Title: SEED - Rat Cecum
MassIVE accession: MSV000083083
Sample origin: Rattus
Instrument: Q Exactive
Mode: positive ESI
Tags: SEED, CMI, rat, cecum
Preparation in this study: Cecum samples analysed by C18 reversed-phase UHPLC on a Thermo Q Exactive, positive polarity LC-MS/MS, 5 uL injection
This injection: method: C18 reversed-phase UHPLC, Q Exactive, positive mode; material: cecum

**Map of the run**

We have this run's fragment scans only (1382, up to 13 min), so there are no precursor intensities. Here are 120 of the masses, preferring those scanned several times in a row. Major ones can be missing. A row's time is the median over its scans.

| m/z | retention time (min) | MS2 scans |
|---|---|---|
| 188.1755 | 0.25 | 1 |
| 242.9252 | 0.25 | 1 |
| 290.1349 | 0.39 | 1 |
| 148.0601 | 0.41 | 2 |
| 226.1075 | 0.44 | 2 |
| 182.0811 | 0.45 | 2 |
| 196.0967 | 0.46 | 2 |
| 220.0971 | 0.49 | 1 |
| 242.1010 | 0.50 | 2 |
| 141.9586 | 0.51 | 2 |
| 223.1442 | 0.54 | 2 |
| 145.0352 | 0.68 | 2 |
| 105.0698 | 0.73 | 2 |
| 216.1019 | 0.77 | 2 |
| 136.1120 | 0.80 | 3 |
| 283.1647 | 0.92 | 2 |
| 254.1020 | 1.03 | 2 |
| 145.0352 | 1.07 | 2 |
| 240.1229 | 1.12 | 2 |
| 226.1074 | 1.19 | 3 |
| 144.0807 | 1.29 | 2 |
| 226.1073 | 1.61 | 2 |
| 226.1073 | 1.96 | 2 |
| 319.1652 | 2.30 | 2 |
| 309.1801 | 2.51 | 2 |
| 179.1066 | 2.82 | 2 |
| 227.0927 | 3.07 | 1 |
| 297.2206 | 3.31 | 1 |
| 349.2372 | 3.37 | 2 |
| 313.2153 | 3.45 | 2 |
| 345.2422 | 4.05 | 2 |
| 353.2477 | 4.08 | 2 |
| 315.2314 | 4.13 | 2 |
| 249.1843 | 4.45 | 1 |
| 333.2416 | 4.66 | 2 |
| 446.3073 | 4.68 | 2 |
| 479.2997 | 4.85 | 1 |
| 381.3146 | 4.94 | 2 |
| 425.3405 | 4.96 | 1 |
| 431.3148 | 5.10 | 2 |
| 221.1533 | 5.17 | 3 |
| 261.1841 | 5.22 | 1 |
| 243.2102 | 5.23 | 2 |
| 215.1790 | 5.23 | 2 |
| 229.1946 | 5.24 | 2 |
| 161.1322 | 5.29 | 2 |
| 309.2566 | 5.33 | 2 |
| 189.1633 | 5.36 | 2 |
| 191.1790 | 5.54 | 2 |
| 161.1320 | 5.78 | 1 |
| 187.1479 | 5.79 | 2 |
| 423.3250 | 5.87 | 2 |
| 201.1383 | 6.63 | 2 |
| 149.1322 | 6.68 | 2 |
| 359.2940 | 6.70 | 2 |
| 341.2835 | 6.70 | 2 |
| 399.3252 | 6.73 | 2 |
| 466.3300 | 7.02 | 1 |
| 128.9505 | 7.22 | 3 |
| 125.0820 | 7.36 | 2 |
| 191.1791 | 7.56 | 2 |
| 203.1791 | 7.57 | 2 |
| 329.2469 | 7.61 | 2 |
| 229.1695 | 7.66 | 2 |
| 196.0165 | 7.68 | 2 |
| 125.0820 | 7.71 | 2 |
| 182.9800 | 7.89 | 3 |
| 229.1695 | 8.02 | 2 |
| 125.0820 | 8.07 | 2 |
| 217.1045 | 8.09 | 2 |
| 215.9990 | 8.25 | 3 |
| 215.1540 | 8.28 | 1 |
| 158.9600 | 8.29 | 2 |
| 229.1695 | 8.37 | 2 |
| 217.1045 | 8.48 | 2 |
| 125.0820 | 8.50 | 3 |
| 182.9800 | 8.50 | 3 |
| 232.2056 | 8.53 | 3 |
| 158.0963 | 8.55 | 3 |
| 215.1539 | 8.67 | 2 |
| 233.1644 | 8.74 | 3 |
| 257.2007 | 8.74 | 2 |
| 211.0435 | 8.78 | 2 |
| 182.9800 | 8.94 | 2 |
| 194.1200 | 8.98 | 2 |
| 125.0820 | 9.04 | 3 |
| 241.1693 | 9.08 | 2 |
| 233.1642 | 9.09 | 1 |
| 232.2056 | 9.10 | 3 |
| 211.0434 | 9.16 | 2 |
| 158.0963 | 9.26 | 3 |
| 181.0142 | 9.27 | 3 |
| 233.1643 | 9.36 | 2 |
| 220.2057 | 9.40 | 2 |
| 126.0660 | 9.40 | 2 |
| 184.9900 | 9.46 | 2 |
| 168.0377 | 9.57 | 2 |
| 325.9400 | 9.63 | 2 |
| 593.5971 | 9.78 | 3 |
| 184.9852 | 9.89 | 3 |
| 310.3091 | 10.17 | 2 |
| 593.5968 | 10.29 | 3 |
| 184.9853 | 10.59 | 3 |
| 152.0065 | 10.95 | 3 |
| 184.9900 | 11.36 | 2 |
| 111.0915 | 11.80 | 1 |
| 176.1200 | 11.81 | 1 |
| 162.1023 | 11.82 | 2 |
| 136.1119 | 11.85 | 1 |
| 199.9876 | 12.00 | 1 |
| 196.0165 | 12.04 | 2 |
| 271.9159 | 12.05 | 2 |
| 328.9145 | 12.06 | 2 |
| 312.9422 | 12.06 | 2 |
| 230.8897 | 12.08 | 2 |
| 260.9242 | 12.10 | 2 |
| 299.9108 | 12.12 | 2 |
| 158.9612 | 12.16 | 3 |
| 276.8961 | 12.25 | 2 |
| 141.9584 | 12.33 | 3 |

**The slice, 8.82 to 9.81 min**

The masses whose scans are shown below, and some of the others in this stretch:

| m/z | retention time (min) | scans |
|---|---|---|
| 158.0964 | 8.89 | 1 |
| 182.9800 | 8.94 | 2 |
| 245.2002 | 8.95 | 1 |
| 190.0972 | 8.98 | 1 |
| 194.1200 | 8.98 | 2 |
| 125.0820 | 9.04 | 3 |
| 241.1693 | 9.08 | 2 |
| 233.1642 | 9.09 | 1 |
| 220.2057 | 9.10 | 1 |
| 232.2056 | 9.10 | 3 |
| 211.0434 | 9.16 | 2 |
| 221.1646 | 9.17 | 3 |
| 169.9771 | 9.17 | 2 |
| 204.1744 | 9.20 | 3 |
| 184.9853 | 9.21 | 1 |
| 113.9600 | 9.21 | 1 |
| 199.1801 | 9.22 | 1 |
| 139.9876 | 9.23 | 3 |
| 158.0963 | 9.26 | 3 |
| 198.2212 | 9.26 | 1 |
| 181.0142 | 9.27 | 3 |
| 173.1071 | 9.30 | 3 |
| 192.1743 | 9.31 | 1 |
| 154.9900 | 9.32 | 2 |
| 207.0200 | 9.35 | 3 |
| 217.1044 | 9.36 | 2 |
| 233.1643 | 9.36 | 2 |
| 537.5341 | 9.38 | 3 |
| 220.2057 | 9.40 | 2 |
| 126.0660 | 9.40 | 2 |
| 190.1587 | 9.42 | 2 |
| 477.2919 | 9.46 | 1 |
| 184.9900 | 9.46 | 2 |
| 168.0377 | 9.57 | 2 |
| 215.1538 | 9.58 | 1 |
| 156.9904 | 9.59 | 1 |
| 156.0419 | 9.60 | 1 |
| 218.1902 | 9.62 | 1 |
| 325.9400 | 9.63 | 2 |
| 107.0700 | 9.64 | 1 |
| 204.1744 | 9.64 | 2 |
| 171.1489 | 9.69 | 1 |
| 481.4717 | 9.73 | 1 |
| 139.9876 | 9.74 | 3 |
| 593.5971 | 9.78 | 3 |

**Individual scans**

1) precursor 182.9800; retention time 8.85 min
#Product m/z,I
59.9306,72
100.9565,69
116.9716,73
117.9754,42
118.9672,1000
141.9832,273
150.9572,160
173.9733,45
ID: Likely inorganic or metal-containing ion. Confidence 0.80.

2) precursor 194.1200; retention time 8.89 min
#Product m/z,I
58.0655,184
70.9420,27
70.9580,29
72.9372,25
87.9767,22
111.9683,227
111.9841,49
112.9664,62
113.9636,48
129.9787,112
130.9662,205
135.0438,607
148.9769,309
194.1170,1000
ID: Ion C11H16NO2+, likely [M+H]+ of C11H15NO2; structure open.

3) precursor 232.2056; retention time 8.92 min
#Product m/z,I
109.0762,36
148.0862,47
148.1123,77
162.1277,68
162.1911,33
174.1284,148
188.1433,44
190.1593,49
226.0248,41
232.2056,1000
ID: Ion C16H26N+, likely [M+H]+ of C16H25N; structure open. Confidence 0.84.
Peak assignments: m/z 232.2056 C16H26N+ (precursor); m/z 190.1593 C13H20N+ loss of C3H6; m/z 188.1433 C13H18N+ loss of C3H8; m/z 174.1284 C12H16N+ loss of C4H10; m/z 162.1277 C11H16N+ loss of C5H10; m/z 148.1123 C10H14N+ loss of C6H12

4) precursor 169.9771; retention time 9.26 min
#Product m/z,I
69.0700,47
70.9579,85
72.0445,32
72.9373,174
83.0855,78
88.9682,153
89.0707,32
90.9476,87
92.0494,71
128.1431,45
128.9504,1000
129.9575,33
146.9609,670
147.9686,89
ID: Likely inorganic or metal-containing ion. Confidence 0.80.

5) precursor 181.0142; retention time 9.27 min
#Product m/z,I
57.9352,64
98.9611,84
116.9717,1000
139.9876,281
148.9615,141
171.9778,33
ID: Likely inorganic or metal-containing ion. Confidence 0.80.

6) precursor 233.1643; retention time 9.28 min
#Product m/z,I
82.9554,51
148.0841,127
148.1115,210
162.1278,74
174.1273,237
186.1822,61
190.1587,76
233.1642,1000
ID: Ion C14H21N2O+, likely [M+H]+ of C14H20N2O; structure open. Confidence 0.72.
Peak assignments: m/z 233.1642 C14H21N2O+ (precursor); m/z 190.1587 C13H20N+ loss of HNCO; m/z 174.1273 C12H16N+ loss of C2H5NO; m/z 162.1278 C11H16N+ loss of C3H5NO; m/z 148.1115 C10H14N+ loss of C4H7NO

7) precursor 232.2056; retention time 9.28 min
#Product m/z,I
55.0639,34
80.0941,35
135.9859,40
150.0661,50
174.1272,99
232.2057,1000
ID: Ion C16H26N+, likely [M+H]+ of C16H25N; structure open.

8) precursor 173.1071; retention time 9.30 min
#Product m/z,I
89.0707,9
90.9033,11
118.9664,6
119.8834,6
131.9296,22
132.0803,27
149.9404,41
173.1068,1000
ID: Likely inorganic or metal-containing ion. Confidence 0.80.

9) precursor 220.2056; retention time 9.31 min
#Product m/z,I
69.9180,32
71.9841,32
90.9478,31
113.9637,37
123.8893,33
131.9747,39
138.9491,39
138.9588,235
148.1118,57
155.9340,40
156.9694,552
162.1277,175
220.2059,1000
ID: Likely inorganic or metal-containing ion. Confidence 0.80.

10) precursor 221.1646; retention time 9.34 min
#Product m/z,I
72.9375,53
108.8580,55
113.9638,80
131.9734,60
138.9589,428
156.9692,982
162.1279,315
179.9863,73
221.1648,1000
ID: Likely inorganic or metal-containing ion. Confidence 0.80.

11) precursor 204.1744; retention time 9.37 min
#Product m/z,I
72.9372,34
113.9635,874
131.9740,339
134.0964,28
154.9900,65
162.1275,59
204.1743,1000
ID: Best ion formula, uncertain: C14H22N+. A better scan would help confirm this. Much of the strong signal is not assigned to this ion.

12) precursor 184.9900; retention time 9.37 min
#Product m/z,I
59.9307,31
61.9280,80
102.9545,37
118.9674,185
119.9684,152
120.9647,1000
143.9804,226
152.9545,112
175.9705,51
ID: Likely inorganic or metal-containing ion. Confidence 0.80.

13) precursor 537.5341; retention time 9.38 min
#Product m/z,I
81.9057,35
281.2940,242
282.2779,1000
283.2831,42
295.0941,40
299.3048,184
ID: Tentatively N-[2-(hexadecanoylamino)ethyl]hexadecanamide, CCCCCCCCCCCCCCCC(=O)NCCNC(=O)CCCCCCCCCCCCCCC or a related isomer (C34H68N2O2, [M+H]+). Confidence 0.68. Class: Fatty Acyls.
Peak assignments: m/z 299.3048 C18H39N2O+; m/z 282.2779 C18H36NO+; m/z 281.2940 C18H37N2+

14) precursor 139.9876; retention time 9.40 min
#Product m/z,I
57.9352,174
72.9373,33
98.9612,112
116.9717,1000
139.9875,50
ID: Likely inorganic or metal-containing ion. Confidence 0.80.

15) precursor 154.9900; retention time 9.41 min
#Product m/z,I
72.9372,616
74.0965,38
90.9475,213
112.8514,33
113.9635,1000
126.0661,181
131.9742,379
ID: Likely inorganic or metal-containing ion. Confidence 0.80.

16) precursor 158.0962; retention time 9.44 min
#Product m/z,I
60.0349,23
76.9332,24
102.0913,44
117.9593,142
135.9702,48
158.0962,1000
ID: Likely inorganic or metal-containing ion. A better scan would help confirm this. Confidence 0.78.

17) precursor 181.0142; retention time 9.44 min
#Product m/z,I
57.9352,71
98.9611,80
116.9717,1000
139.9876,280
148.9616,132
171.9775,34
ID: Likely inorganic or metal-containing ion. Confidence 0.80.

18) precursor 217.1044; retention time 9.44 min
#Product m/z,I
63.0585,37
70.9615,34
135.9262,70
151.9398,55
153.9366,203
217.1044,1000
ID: Likely inorganic or metal-containing ion. A better scan would help confirm this. Confidence 0.78.

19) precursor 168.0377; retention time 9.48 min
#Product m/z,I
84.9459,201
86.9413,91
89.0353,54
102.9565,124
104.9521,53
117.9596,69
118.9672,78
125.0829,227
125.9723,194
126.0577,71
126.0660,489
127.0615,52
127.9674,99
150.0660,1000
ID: Likely inorganic or metal-containing ion. A better scan would help confirm this. Confidence 0.78.

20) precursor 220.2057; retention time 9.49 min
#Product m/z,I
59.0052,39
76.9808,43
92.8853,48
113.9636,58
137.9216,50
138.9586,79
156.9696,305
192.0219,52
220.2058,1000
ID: Composition C15H26N+; not identified further. A better scan would help confirm this.

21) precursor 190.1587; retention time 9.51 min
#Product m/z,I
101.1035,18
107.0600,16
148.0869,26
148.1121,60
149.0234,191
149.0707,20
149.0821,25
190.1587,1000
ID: Composition C13H20N+; not identified further. A better scan would help confirm this.

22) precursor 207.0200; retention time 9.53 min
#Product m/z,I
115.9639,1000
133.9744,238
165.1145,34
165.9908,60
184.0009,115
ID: Likely inorganic or metal-containing ion. A better scan would help confirm this. Confidence 0.78.

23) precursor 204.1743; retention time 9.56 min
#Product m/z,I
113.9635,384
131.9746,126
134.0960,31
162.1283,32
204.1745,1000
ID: Best ion formula, uncertain: C14H22N+. A better scan would help confirm this.

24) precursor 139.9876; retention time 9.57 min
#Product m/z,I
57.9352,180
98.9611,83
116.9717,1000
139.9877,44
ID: Likely inorganic or metal-containing ion. Confidence 0.80.

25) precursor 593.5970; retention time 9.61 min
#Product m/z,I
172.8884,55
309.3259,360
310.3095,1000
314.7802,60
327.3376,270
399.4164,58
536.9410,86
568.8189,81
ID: Likely CCCCCCCCCCCCCCCCCC(=O)NCCNC(=O)CCCCCCCCCCCCCCCCC or a close isomer (C38H76N2O2, [M+H]+). Confidence 0.74. Class: Fatty Acyls.
Peak assignments: m/z 327.3376 C20H43N2O+; m/z 310.3095 C20H40NO+; m/z 309.3259 C20H41N2+

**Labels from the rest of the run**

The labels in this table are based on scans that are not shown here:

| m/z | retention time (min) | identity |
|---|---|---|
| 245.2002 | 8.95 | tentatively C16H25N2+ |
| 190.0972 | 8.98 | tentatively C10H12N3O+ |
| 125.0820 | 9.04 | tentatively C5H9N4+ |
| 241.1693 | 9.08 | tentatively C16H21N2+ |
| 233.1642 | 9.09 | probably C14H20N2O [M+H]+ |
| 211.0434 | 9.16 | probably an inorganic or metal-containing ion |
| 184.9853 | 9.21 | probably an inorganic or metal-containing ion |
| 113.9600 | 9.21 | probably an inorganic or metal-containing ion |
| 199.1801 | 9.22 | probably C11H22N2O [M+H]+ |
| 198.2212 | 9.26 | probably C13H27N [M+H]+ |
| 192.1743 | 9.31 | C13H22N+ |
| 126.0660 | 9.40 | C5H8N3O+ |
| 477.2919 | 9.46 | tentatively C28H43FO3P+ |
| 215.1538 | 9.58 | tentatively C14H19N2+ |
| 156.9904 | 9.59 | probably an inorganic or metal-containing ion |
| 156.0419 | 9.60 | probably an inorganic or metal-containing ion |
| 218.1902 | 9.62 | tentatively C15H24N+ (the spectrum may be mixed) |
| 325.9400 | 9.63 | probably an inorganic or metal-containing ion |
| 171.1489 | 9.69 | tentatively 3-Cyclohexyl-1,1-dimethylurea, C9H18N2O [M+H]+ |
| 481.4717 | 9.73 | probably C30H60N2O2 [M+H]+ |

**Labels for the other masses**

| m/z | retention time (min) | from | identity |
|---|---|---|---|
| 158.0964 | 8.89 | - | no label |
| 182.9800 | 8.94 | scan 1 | probably an inorganic or metal-containing ion |
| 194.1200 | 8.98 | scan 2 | probably C11H15NO2 [M+H]+ |
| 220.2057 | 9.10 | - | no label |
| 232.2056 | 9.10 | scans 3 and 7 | probably C16H25N [M+H]+ |
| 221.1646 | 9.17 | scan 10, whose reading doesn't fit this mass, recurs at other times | no label (perhaps background, or a peak's tail) |
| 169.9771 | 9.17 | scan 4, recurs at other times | probably an inorganic or metal-containing ion (perhaps background, or a peak's tail) |
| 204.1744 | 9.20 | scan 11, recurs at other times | tentatively C14H22N+ (the spectrum may be mixed) (perhaps background, or a peak's tail) |
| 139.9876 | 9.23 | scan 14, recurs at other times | probably an inorganic or metal-containing ion (perhaps background, or a peak's tail) |
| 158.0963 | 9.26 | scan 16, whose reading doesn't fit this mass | no label |
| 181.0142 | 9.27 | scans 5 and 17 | probably an inorganic or metal-containing ion |
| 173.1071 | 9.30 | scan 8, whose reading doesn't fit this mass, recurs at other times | no label (perhaps background, or a peak's tail) |
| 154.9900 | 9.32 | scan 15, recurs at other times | probably an inorganic or metal-containing ion (perhaps background, or a peak's tail) |
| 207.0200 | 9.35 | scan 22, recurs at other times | probably an inorganic or metal-containing ion (perhaps background, or a peak's tail) |
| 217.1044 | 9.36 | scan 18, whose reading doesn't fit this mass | no label |
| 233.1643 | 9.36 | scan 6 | probably C14H20N2O [M+H]+ |
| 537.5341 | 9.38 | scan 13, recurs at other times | tentatively N-[2-(hexadecanoylamino)ethyl]hexadecanamide or an isomer, C34H68N2O2 [M+H]+, usually a lab contaminant (perhaps background, or a peak's tail) |
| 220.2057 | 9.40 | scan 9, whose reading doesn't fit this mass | no label |
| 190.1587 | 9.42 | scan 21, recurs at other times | probably C13H20N+ (perhaps background, or a peak's tail) |
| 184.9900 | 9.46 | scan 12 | probably an inorganic or metal-containing ion |
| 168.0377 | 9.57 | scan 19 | probably an inorganic or metal-containing ion |
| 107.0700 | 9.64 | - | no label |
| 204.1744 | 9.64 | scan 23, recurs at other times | tentatively C14H22N+ (perhaps background, or a peak's tail) |
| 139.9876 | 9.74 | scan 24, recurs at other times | probably an inorganic or metal-containing ion (perhaps background, or a peak's tail) |
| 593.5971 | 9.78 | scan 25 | likely CCCCCCCCCCCCCCCCCC(=O)NCCNC(=O)CCCCCCCCCCCCCCCCC or an isomer, C38H76N2O2 [M+H]+, usually a lab contaminant |